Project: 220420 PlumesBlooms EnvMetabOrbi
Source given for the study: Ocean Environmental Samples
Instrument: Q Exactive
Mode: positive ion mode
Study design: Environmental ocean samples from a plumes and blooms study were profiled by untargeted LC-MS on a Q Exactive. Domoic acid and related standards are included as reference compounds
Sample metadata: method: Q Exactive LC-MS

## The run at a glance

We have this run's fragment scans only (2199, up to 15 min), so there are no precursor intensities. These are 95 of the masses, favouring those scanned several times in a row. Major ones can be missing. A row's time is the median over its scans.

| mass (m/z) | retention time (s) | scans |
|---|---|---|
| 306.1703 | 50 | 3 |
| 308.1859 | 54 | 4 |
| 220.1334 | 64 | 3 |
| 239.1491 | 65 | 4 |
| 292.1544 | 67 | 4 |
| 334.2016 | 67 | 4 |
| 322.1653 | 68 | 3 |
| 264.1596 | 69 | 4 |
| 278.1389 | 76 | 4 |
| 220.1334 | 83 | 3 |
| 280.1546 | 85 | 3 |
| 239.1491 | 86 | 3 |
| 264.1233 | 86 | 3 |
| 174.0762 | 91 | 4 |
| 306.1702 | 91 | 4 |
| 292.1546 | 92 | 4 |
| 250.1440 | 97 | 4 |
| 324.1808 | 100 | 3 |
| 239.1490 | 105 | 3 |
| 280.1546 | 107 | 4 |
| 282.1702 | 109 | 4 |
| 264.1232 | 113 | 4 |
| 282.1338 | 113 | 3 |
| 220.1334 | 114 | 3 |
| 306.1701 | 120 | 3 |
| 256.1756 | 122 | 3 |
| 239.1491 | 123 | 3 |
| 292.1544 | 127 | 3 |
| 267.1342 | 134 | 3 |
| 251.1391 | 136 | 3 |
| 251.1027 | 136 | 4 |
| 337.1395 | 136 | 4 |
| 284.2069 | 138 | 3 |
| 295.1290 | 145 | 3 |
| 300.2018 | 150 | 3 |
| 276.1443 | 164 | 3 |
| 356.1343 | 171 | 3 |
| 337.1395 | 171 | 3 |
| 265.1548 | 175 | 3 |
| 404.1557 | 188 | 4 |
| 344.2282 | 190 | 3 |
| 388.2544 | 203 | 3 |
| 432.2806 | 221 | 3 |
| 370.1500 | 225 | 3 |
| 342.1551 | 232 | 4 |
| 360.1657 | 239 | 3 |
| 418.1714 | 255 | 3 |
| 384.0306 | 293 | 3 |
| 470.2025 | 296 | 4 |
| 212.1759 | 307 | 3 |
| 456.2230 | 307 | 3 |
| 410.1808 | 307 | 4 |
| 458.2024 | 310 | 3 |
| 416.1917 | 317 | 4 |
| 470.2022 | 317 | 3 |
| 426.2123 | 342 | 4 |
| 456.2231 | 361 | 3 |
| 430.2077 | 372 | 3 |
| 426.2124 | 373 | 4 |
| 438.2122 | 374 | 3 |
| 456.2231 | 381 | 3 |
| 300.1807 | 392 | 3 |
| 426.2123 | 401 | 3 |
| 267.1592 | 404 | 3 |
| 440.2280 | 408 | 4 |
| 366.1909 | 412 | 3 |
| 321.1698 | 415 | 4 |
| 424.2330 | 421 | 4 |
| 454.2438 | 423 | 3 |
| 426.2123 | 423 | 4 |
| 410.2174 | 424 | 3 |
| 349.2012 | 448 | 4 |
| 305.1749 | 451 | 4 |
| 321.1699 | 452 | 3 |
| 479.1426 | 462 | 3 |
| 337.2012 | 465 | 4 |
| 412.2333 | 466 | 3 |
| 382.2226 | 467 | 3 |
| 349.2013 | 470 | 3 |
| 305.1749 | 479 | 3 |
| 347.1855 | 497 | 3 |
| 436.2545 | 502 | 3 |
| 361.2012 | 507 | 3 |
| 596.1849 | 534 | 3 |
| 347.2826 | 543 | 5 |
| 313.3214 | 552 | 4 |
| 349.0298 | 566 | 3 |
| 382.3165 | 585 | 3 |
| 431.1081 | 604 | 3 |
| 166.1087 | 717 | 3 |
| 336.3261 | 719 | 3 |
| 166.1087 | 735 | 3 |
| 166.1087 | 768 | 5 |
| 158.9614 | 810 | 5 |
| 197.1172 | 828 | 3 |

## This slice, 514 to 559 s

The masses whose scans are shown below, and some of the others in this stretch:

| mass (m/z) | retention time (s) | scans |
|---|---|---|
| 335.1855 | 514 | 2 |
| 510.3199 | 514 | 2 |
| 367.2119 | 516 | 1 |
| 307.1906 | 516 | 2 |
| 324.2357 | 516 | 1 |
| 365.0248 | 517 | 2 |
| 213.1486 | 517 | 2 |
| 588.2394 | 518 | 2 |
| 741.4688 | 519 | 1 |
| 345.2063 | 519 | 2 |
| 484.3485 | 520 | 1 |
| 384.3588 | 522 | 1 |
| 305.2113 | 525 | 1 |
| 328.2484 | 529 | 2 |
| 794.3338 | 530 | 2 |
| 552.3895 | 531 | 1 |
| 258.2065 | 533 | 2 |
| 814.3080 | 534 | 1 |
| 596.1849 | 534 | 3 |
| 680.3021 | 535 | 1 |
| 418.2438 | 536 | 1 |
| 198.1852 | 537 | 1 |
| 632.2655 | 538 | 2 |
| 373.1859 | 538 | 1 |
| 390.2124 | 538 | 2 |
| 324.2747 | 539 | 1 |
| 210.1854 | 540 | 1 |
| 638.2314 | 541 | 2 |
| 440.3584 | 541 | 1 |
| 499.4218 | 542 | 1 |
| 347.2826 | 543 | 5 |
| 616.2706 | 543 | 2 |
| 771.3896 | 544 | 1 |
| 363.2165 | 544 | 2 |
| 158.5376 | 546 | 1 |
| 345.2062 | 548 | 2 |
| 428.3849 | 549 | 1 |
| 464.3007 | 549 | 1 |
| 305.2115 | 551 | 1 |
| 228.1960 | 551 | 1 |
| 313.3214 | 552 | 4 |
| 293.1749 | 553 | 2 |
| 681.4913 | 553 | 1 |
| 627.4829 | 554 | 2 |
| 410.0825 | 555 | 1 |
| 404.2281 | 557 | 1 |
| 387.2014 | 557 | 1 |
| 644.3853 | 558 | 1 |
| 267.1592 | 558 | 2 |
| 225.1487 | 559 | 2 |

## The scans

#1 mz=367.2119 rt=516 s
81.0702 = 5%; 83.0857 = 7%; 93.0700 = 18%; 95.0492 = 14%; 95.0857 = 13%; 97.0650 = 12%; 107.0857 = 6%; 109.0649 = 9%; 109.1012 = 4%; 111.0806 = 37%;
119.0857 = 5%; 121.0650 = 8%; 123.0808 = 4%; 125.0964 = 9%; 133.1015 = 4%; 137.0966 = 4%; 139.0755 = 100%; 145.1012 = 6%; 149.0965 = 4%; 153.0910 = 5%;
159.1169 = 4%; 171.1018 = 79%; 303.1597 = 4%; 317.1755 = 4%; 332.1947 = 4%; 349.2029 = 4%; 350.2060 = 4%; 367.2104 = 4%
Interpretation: Ion formula C20H31O6+; adduct and structure open.
Assigned peaks:
81.0702 = C6H9+
83.0857 = C6H11+
93.0700 = C7H9+
95.0492 = C6H7O+
95.0857 = C7H11+
97.0650 = C6H9O+
107.0857 = C8H11+
109.0649 = C7H9O+
109.1012 = C8H13+
111.0806 = C7H11O+
119.0857 = C9H11+
121.0650 = C8H9O+
123.0808 = C8H11O+
125.0964 = C8H13O+
137.0966 = C9H13O+
139.0755 = C8H11O2+
145.1012 = C11H13+
149.0965 = C10H13O+
153.0910 = C9H13O2+
159.1169 = C12H15+
171.1018 = C9H15O3+ (C11H16O3 lost)
317.1755 = C19H25O4+
367.2104 = precursor

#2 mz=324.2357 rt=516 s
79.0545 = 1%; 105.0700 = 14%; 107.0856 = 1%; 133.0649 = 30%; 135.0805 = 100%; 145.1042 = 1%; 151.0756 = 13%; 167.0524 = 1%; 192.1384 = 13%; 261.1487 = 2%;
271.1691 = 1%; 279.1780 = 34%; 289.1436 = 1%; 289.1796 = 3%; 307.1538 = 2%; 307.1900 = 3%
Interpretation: Best ion formula, uncertain: C19H34NOS+.
Assigned peaks:
105.0700 = C8H9+
133.0649 = C9H9O+
135.0805 = C9H11O+ (C10H23NS lost)
192.1384 = C12H18NO+ (C7H16S lost)
279.1780 = C17H27OS+ (C2H7N lost)

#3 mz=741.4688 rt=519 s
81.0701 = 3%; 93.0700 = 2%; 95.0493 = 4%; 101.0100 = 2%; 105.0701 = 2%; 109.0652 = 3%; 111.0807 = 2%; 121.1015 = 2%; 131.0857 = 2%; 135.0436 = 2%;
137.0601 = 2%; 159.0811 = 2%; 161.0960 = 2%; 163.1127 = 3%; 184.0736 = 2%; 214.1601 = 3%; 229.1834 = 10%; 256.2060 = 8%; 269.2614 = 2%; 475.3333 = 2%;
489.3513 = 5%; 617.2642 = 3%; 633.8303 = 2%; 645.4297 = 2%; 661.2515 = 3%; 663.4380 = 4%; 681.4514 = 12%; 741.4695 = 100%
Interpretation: Fragments with one fitting formula: 161.0960 C11H13O+, 137.0601 C8H9O2+, 131.0857 C10H11+, 121.1015 C9H13+, 111.0807 C7H11O+, 109.0652 C7H9O+, 105.0701 C8H9+, 95.0493 C6H7O+, 93.0700 C7H9+, 81.0701 C6H9+. No formula scored well. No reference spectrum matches.

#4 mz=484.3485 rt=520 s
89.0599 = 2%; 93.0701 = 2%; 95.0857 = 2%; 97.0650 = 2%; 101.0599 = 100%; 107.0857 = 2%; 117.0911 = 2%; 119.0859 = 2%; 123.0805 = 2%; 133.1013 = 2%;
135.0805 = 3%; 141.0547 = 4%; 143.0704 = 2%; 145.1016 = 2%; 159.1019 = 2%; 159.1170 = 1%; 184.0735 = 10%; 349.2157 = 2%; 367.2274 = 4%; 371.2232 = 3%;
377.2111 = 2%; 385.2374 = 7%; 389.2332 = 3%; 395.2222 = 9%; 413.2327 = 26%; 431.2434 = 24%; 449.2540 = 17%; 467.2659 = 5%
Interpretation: C23H50NO9+; most likely C23H46O9 as [M+NH4]+. No structure assigned.
Assigned peaks:
101.0599 = C5H9O2+
141.0547 = C7H9O3+

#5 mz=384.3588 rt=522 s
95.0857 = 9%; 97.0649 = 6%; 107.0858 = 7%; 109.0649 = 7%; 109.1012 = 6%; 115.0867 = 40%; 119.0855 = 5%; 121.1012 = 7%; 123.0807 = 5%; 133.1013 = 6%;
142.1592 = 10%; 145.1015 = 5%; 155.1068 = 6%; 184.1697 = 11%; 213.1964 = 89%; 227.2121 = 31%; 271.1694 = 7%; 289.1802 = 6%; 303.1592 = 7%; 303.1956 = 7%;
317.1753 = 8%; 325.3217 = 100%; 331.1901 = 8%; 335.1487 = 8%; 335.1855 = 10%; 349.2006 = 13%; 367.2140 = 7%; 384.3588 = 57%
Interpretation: C22H46N3O2+; most likely C22H45N3O2 as [M+H]+. No structure assigned.
Assigned peaks:
95.0857 = C7H11+
97.0649 = C6H9O+
107.0858 = C8H11+
109.0649 = C7H9O+
109.1012 = C8H13+
115.0867 = C5H11N2O+
119.0855 = C9H11+
121.1012 = C9H13+
123.0807 = C8H11O+
133.1013 = C10H13+
142.1592 = C9H20N+
145.1015 = C11H13+
155.1068 = C9H15O2+
184.1697 = C11H22NO+
213.1964 = C12H25N2O+ (C10H21NO lost)
227.2121 = C13H27N2O+ (C9H19NO lost)
325.3217 = C20H41N2O+ (C2H5NO lost)
384.3588 = precursor

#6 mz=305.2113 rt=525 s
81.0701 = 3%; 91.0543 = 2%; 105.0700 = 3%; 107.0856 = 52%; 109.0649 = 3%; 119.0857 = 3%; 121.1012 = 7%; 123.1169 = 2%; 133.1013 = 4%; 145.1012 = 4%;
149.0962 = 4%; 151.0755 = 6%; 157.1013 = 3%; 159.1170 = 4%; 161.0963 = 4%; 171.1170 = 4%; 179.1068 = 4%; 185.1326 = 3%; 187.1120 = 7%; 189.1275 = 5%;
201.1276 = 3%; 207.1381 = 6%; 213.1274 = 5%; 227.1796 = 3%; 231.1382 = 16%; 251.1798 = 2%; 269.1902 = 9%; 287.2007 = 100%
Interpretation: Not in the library, but it fragments like parthenolide (C=C1C(=O)OC2C1CCC(C)=CCCC1(C)OC21) offset by +56.0626 = +C4H8. That gives C19H28O3 ([M+H]+). The scaffold is a hypothesis.
Assigned peaks:
81.0701 = C6H9+
91.0543 = C7H7+
105.0700 = C8H9+
107.0856 = C8H11+ (C11H18O3 lost)
109.0649 = C7H9O+ (C12H20O2 lost)
119.0857 = C9H11+ (C10H18O3 lost)
121.1012 = C9H13+ (C10H16O3 lost)
123.1169 = C9H15+ (C10H14O3 lost)
133.1013 = C10H13+ (C9H16O3 lost)
145.1012 = C11H13+ (C8H16O3 lost)
151.0755 = C9H11O2+ (C10H18O lost)
157.1013 = C12H13+ (C7H16O3 lost)
159.1170 = C12H15+ (C7H14O3 lost)
161.0963 = C11H13O+ (C8H16O2 lost)
171.1170 = C13H15+ (C6H14O3 lost)
185.1326 = C14H17+ (C5H12O3 lost)
189.1275 = C13H17O+ (C6H12O2 lost)
207.1381 = C13H19O2+ (C6H10O lost)
227.1796 = C17H23+ (C2H6O3 lost)
231.1382 = C15H19O2+ (C4H10O lost)
251.1798 = C19H23+ (3 H2O lost)
269.1902 = C19H25O+ (2 H2O lost)
287.2007 = C19H27O2+ (H2O lost)

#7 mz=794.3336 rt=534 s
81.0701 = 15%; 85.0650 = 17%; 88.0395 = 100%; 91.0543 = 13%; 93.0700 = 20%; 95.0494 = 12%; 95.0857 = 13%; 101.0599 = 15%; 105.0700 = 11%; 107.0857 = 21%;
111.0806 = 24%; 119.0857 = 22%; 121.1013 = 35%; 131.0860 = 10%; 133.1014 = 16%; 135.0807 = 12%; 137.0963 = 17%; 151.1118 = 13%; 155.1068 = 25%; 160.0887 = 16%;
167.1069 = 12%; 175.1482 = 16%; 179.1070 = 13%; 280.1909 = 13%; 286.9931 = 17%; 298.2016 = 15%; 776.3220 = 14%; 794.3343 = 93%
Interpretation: Neutral losses: H2O to 776.3220. Fragments with one fitting formula: 167.1069 C10H15O2+, 155.1068 C9H15O2+, 151.1118 C10H15O+, 137.0963 C9H13O+, 135.0807 C9H11O+, 133.1014 C10H13+, 131.0860 C10H11+, 121.1013 C9H13+, 119.0857 C9H11+, 111.0806 C7H11O+, 107.0857 C8H11+, 105.0700 C8H9+, 101.0599 C5H9O2+, 95.0857 C7H11+, 95.0494 C6H7O+, 93.0700 C7H9+, 91.0543 C7H7+, 88.0395 C3H6NO2+, 85.0650 C5H9O+, 81.0701 C6H9+. No formula scored well. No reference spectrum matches.

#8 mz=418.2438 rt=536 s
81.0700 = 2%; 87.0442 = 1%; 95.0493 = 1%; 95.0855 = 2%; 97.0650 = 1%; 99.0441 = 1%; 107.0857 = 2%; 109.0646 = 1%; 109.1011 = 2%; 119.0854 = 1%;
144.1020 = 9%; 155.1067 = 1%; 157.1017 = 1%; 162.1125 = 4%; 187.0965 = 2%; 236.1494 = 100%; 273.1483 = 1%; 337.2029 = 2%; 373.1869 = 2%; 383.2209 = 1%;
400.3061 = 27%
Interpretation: Best ion formula, uncertain: C20H36NO8+. The call may need more than this one scan.
Assigned peaks:
236.1494 = C10H22NO5+ (C10H14O3 lost)

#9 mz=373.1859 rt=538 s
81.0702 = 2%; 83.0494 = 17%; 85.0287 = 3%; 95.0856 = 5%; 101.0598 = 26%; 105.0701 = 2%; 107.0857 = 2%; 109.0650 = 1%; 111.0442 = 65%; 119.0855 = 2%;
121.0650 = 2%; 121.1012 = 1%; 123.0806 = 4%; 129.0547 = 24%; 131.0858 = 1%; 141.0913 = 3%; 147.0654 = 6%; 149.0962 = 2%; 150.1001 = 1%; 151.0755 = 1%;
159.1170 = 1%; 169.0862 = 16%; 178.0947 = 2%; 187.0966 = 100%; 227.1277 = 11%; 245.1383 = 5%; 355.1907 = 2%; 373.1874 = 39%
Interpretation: Ion formula C18H29O8+; adduct and structure open.
Assigned peaks:
83.0494 = C5H7O+
95.0856 = C7H11+
101.0598 = C5H9O2+
111.0442 = C6H7O2+
129.0547 = C6H9O3+
147.0654 = C6H11O4+
169.0862 = C9H13O3+
187.0966 = C9H15O4+ (C9H14O4 lost)
227.1277 = C12H19O4+ (C6H10O4 lost)
245.1383 = C12H21O5+ (C6H8O3 lost)
373.1874 = precursor

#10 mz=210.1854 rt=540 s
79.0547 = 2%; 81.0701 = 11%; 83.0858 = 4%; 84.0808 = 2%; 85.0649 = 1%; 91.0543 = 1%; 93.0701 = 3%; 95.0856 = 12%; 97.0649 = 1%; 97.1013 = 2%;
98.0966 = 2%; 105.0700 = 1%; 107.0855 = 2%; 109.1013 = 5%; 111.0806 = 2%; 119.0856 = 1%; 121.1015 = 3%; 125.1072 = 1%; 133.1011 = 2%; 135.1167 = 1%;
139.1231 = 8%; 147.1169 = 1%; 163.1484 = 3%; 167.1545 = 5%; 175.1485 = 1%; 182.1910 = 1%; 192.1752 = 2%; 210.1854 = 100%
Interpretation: Ion formula C13H24NO+; adduct and structure open.
Assigned peaks:
79.0547 = C6H7+ (C7H17NO lost)
81.0701 = C6H9+ (C7H15NO lost)
83.0858 = C6H11+ (C7H13NO lost)
84.0808 = C5H10N+ (C8H14O lost)
85.0649 = C5H9O+ (C8H15N lost)
91.0543 = C7H7+
93.0701 = C7H9+ (C6H15NO lost)
95.0856 = C7H11+ (C6H13NO lost)
97.0649 = C6H9O+ (C7H15N lost)
97.1013 = C7H13+ (C6H11NO lost)
98.0966 = C6H12N+ (C7H12O lost)
105.0700 = C8H9+
107.0855 = C8H11+ (C5H13NO lost)
109.1013 = C8H13+ (C5H11NO lost)
111.0806 = C7H11O+ (C6H13N lost)
121.1015 = C9H13+ (C4H11NO lost)
133.1011 = C10H13+
135.1167 = C10H15+ (C3H9NO lost)
147.1169 = C11H15+
163.1484 = C12H19+ (CH5NO lost)
175.1485 = C13H19+ (H2O + NH3 lost)
182.1910 = C12H24N+ (CO lost)
192.1752 = C13H22N+ (H2O lost)
210.1854 = precursor

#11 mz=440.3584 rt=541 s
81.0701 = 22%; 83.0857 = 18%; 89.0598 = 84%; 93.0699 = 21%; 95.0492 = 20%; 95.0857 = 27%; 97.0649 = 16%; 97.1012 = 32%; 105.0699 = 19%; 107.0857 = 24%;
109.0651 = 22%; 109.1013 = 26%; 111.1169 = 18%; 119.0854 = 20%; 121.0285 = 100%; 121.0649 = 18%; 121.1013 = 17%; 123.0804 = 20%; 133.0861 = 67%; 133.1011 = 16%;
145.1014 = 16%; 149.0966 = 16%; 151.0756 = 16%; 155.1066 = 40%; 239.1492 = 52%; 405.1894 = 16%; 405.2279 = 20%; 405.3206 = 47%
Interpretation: C22H50NO7+; most likely C22H46O7 as [M+NH4]+. No structure assigned. A better scan would help confirm this.
Assigned peaks:
81.0701 = C6H9+
83.0857 = C6H11+
89.0598 = C4H9O2+
93.0699 = C7H9+
95.0492 = C6H7O+
95.0857 = C7H11+
97.0649 = C6H9O+
97.1012 = C7H13+
105.0699 = C8H9+
107.0857 = C8H11+
109.0651 = C7H9O+
109.1013 = C8H13+
111.1169 = C8H15+
119.0854 = C9H11+
121.0285 = C7H5O2+
121.0649 = C8H9O+
121.1013 = C9H13+
123.0804 = C8H11O+
133.0861 = C6H13O3+
133.1011 = C10H13+
145.1014 = C11H13+
149.0966 = C10H13O+
151.0756 = C9H11O2+
155.1066 = C9H15O2+
239.1492 = C10H23O6+
405.3206 = C22H45O6+ (H2O + NH3 lost)

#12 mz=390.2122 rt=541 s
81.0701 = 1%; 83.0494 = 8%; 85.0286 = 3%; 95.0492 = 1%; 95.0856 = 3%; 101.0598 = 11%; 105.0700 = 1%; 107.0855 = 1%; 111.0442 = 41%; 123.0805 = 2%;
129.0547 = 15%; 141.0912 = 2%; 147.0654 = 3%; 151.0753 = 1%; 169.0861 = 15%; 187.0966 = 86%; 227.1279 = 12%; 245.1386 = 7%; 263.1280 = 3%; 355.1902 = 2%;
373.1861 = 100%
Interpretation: Ion formula C18H32NO8+; adduct and structure open. Likely class: Carboxylic acids and derivatives.
Assigned peaks:
83.0494 = C5H7O+
101.0598 = C5H9O2+
111.0442 = C6H7O2+
129.0547 = C6H9O3+
169.0861 = C9H13O3+
187.0966 = C9H15O4+
227.1279 = C12H19O4+ (C6H13NO4 lost)
245.1386 = C12H21O5+ (C6H11NO3 lost)
373.1861 = C18H29O8+ (NH3 lost)

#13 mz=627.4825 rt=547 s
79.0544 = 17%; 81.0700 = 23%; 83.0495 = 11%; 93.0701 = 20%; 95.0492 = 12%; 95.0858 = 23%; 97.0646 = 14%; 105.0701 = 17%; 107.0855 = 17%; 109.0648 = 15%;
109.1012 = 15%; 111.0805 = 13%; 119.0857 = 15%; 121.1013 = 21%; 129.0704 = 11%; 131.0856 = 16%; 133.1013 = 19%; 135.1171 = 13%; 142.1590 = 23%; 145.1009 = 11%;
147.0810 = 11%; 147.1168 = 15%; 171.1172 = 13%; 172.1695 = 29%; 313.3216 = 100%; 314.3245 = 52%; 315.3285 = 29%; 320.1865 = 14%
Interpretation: C36H67O8+; most likely C36H66O8 as [M+H]+. No structure assigned. A better scan would help confirm this.
Assigned peaks:
79.0544 = C6H7+
81.0700 = C6H9+
83.0495 = C5H7O+
93.0701 = C7H9+
95.0492 = C6H7O+
95.0858 = C7H11+
97.0646 = C6H9O+
105.0701 = C8H9+
107.0855 = C8H11+
109.0648 = C7H9O+
109.1012 = C8H13+
111.0805 = C7H11O+
119.0857 = C9H11+
121.1013 = C9H13+
129.0704 = C10H9+
131.0856 = C10H11+
133.1013 = C10H13+
135.1171 = C10H15+
145.1009 = C11H13+
147.0810 = C10H11O+
147.1168 = C11H15+
171.1172 = C13H15+

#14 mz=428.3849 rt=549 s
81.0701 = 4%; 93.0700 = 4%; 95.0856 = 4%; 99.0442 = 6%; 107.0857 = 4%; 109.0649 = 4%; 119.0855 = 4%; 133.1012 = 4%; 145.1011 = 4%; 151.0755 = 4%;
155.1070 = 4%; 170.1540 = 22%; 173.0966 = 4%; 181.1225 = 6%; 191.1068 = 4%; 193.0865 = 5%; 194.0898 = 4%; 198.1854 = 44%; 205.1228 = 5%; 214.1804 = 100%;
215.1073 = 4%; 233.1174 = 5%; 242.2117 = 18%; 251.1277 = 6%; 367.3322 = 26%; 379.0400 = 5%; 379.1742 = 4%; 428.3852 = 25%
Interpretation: C24H50N3O3+; most likely C24H49N3O3 as [M+H]+. No structure assigned.
Assigned peaks:
81.0701 = C6H9+
95.0856 = C7H11+
99.0442 = C5H7O2+
107.0857 = C8H11+
109.0649 = C7H9O+
170.1540 = C10H20NO+
173.0966 = C12H13O+
181.1225 = C11H17O2+
193.0865 = C11H13O3+
198.1854 = C12H24NO+
205.1228 = C13H17O2+
214.1804 = C12H24NO2+
242.2117 = C14H28NO2+ (C10H22N2O lost)
367.3322 = C22H43N2O2+ (C2H7NO lost)
428.3852 = precursor

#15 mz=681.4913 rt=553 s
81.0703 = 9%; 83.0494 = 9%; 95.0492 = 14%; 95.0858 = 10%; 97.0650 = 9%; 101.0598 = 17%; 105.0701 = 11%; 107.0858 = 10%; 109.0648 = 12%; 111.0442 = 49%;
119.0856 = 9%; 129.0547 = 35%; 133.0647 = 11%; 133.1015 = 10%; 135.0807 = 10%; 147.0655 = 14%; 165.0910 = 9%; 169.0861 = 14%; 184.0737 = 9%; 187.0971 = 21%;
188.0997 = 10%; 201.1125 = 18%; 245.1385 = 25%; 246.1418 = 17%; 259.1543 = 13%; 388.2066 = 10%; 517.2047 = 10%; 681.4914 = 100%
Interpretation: Fragments with one fitting formula: 169.0861 C9H13O3+, 147.0655 C6H11O4+, 135.0807 C9H11O+, 133.1015 C10H13+, 133.0647 C9H9O+, 129.0547 C6H9O3+, 119.0856 C9H11+, 111.0442 C6H7O2+, 109.0648 C7H9O+, 107.0858 C8H11+, 105.0701 C8H9+, 101.0598 C5H9O2+, 97.0650 C6H9O+, 95.0858 C7H11+, 95.0492 C6H7O+, 83.0494 C5H7O+, 81.0703 C6H9+. Tentative formulas, best first: C37H70NaO9+, score 0.14. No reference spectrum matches.

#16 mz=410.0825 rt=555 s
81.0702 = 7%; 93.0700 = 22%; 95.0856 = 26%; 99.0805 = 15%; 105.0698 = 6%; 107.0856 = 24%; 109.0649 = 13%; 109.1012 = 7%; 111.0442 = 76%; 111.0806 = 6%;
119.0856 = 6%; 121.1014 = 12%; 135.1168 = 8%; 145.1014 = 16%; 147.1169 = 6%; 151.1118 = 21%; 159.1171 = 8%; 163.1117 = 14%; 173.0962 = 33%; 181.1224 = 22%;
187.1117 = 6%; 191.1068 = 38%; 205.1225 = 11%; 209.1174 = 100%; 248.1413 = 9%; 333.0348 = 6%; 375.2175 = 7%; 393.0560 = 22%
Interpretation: Neutral losses: NH3 to 393.0560. Fragments with one fitting formula: 163.1117 C11H15O+, 159.1171 C12H15+, 151.1118 C10H15O+, 147.1169 C11H15+, 145.1014 C11H13+, 135.1168 C10H15+, 121.1014 C9H13+, 119.0856 C9H11+, 111.0806 C7H11O+, 111.0442 C6H7O2+, 109.1012 C8H13+, 109.0649 C7H9O+, 107.0856 C8H11+, 105.0698 C8H9+, 99.0805 C6H11O+, 95.0856 C7H11+, 93.0700 C7H9+, 81.0702 C6H9+. Tentative formulas, best first: C19H21ClNO5S+, score 0.13. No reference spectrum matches.

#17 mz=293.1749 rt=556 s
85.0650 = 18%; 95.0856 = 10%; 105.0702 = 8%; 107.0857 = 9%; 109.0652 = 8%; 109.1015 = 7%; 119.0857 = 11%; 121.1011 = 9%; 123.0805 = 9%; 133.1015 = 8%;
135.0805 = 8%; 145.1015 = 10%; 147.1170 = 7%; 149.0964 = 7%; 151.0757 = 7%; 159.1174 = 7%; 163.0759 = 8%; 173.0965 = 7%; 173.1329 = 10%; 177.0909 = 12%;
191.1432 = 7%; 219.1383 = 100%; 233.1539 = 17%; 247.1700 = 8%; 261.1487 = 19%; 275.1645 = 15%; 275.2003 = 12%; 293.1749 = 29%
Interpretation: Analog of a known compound (CC(C(=O)O)=C1CCC2(C)CCC(=O)C(C)C2C1=O); mass difference +28.0313, +C2H4. Formula C17H24O4, [M+H]+. Treat the relationship as a lead only.
Assigned peaks:
95.0856 = C7H11+ (C10H14O4 lost)
105.0702 = C8H9+ (C9H16O4 lost)
107.0857 = C8H11+ (C9H14O4 lost)
109.0652 = C7H9O+ (C10H16O3 lost)
109.1015 = C8H13+ (C9H12O4 lost)
119.0857 = C9H11+ (C8H14O4 lost)
121.1011 = C9H13+ (C8H12O4 lost)
123.0805 = C8H11O+ (C9H14O3 lost)
133.1015 = C10H13+ (C7H12O4 lost)
135.0805 = C9H11O+ (C8H14O3 lost)
145.1015 = C11H13+ (C6H12O4 lost)
147.1170 = C11H15+ (C6H10O4 lost)
149.0964 = C10H13O+ (C7H12O3 lost)
151.0757 = C9H11O2+ (C8H14O2 lost)
159.1174 = C12H15+ (C5H10O4 lost)
173.0965 = C12H13O+ (C5H12O3 lost)
173.1329 = C13H17+ (C4H8O4 lost)
177.0909 = C11H13O2+ (C6H12O2 lost)
191.1432 = C13H19O+ (C4H6O3 lost)
219.1383 = C14H19O2+ (C3H6O2 lost)
233.1539 = C15H21O2+ (C2H4O2 lost)
247.1700 = C16H23O2+ (CH2O2 lost)
275.1645 = C17H23O3+ (H2O lost)
293.1749 = precursor

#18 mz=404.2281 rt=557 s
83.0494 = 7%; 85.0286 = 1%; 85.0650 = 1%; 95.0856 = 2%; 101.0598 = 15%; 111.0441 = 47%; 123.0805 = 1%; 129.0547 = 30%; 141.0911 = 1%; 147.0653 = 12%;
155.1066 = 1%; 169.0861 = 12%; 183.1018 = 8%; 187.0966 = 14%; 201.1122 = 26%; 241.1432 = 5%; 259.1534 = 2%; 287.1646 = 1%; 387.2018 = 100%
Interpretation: C19H34NO8+; most likely C19H30O8 as [M+NH4]+. No structure assigned.
Assigned peaks:
83.0494 = C5H7O+
101.0598 = C5H9O2+
111.0441 = C6H7O2+
129.0547 = C6H9O3+
147.0653 = C6H11O4+
169.0861 = C9H13O3+
183.1018 = C10H15O3+
187.0966 = C9H15O4+
201.1122 = C10H17O4+
241.1432 = C13H21O4+ (C6H13NO4 lost)
387.2018 = C19H31O8+ (NH3 lost)

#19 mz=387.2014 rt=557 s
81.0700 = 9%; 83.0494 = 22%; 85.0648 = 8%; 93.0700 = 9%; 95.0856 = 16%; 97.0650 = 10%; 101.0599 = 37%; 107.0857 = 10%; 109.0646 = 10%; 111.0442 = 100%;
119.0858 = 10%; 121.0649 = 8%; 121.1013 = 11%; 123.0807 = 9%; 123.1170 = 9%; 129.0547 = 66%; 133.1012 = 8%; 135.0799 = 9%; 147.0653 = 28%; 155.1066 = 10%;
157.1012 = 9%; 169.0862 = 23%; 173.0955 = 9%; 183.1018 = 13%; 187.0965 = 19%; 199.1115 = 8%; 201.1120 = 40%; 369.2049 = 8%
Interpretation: Appears at about the same time as scan 18, and the two masses fit one molecule, C19H30O8, as [M+NH4]+ there and [M+H]+ here. Without that clue: Tentative formulas, best first: C19H31O8+, score 0.89. If C19H31O8+: assigned product ions: 201.1120 C10H17O4+, 199.1115 C14H15O+, 187.0965 C9H15O4+, 183.1018 C10H15O3+, 173.0955 C12H13O+, 169.0862 C9H13O3+, 157.1012 C12H13+, 155.1066 C9H15O2+, 147.0653 C6H11O4+, 135.0799 C9H11O+, 133.1012 C10H13+, 129.0547 C6H9O3+, 123.1170 C9H15+, 123.0807 C8H11O+, 121.1013 C9H13+, 121.0649 C8H9O+, 119.0858 C9H11+, 111.0442 C6H7O2+, 109.0646 C7H9O+, 107.0857 C8H11+, 101.0599 C5H9O2+, 97.0650 C6H9O+, 95.0856 C7H11+, 93.0700 C7H9+, 85.0648 C5H9O+, 83.0494 C5H7O+, 81.0700 C6H9+. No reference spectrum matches.

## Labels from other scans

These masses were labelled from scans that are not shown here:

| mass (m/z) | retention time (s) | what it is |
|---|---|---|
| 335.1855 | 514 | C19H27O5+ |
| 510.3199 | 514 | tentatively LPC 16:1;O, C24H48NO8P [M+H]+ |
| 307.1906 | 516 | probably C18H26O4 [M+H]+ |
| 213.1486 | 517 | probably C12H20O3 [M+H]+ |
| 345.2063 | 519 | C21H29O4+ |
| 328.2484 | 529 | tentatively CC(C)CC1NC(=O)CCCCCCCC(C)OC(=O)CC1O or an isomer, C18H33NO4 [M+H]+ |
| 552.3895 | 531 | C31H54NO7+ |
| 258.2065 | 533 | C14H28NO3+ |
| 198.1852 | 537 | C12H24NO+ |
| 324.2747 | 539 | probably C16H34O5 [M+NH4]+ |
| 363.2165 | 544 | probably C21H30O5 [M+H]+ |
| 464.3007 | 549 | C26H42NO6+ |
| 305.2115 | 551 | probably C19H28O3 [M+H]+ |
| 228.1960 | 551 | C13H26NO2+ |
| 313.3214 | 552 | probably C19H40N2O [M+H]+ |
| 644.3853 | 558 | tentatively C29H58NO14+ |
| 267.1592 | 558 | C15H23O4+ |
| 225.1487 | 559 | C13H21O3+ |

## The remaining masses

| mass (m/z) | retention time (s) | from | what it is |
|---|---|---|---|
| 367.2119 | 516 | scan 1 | C20H31O6+ |
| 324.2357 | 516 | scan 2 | tentatively C19H34NOS+ |
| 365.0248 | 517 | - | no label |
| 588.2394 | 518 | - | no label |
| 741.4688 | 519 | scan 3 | no label |
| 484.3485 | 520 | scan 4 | probably C23H46O9 [M+NH4]+ |
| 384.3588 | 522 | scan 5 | probably C22H45N3O2 [M+H]+ |
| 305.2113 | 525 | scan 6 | probably C19H28O3 [M+H]+ |
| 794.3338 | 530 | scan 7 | no label |
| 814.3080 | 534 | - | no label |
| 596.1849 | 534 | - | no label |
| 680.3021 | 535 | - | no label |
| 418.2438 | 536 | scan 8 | tentatively C20H36NO8+ |
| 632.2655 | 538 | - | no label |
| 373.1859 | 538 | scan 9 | C18H29O8+ |
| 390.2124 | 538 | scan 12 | C18H32NO8+ |
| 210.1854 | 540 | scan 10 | C13H24NO+ |
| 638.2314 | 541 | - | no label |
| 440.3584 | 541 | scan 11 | probably C22H46O7 [M+NH4]+ |
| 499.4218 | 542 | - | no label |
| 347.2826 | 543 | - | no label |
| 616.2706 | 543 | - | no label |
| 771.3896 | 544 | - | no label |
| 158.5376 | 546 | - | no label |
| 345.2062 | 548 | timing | probably [M+H-H2O]+ of the molecule that gives 363.2165 (C21H30O5) |
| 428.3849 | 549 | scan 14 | probably C24H49N3O3 [M+H]+ |
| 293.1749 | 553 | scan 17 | probably C17H24O4 [M+H]+ |
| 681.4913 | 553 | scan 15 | no label |
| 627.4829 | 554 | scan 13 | probably C36H66O8 [M+H]+ |
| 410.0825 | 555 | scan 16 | no label |
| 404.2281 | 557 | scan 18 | probably C19H30O8 [M+NH4]+ |
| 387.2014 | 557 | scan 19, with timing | probably [M+H]+ of the molecule that gives 404.2281 (C19H30O8) |

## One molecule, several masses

- At 544 s, 2 masses probably come from one molecule, C21H30O5: 363.2165 [M+H]+ and 345.2062 [M+H-H2O]+.
- At 557 s, 2 masses probably come from one molecule, C19H30O8: 404.2281 [M+NH4]+ and 387.2014 [M+H]+.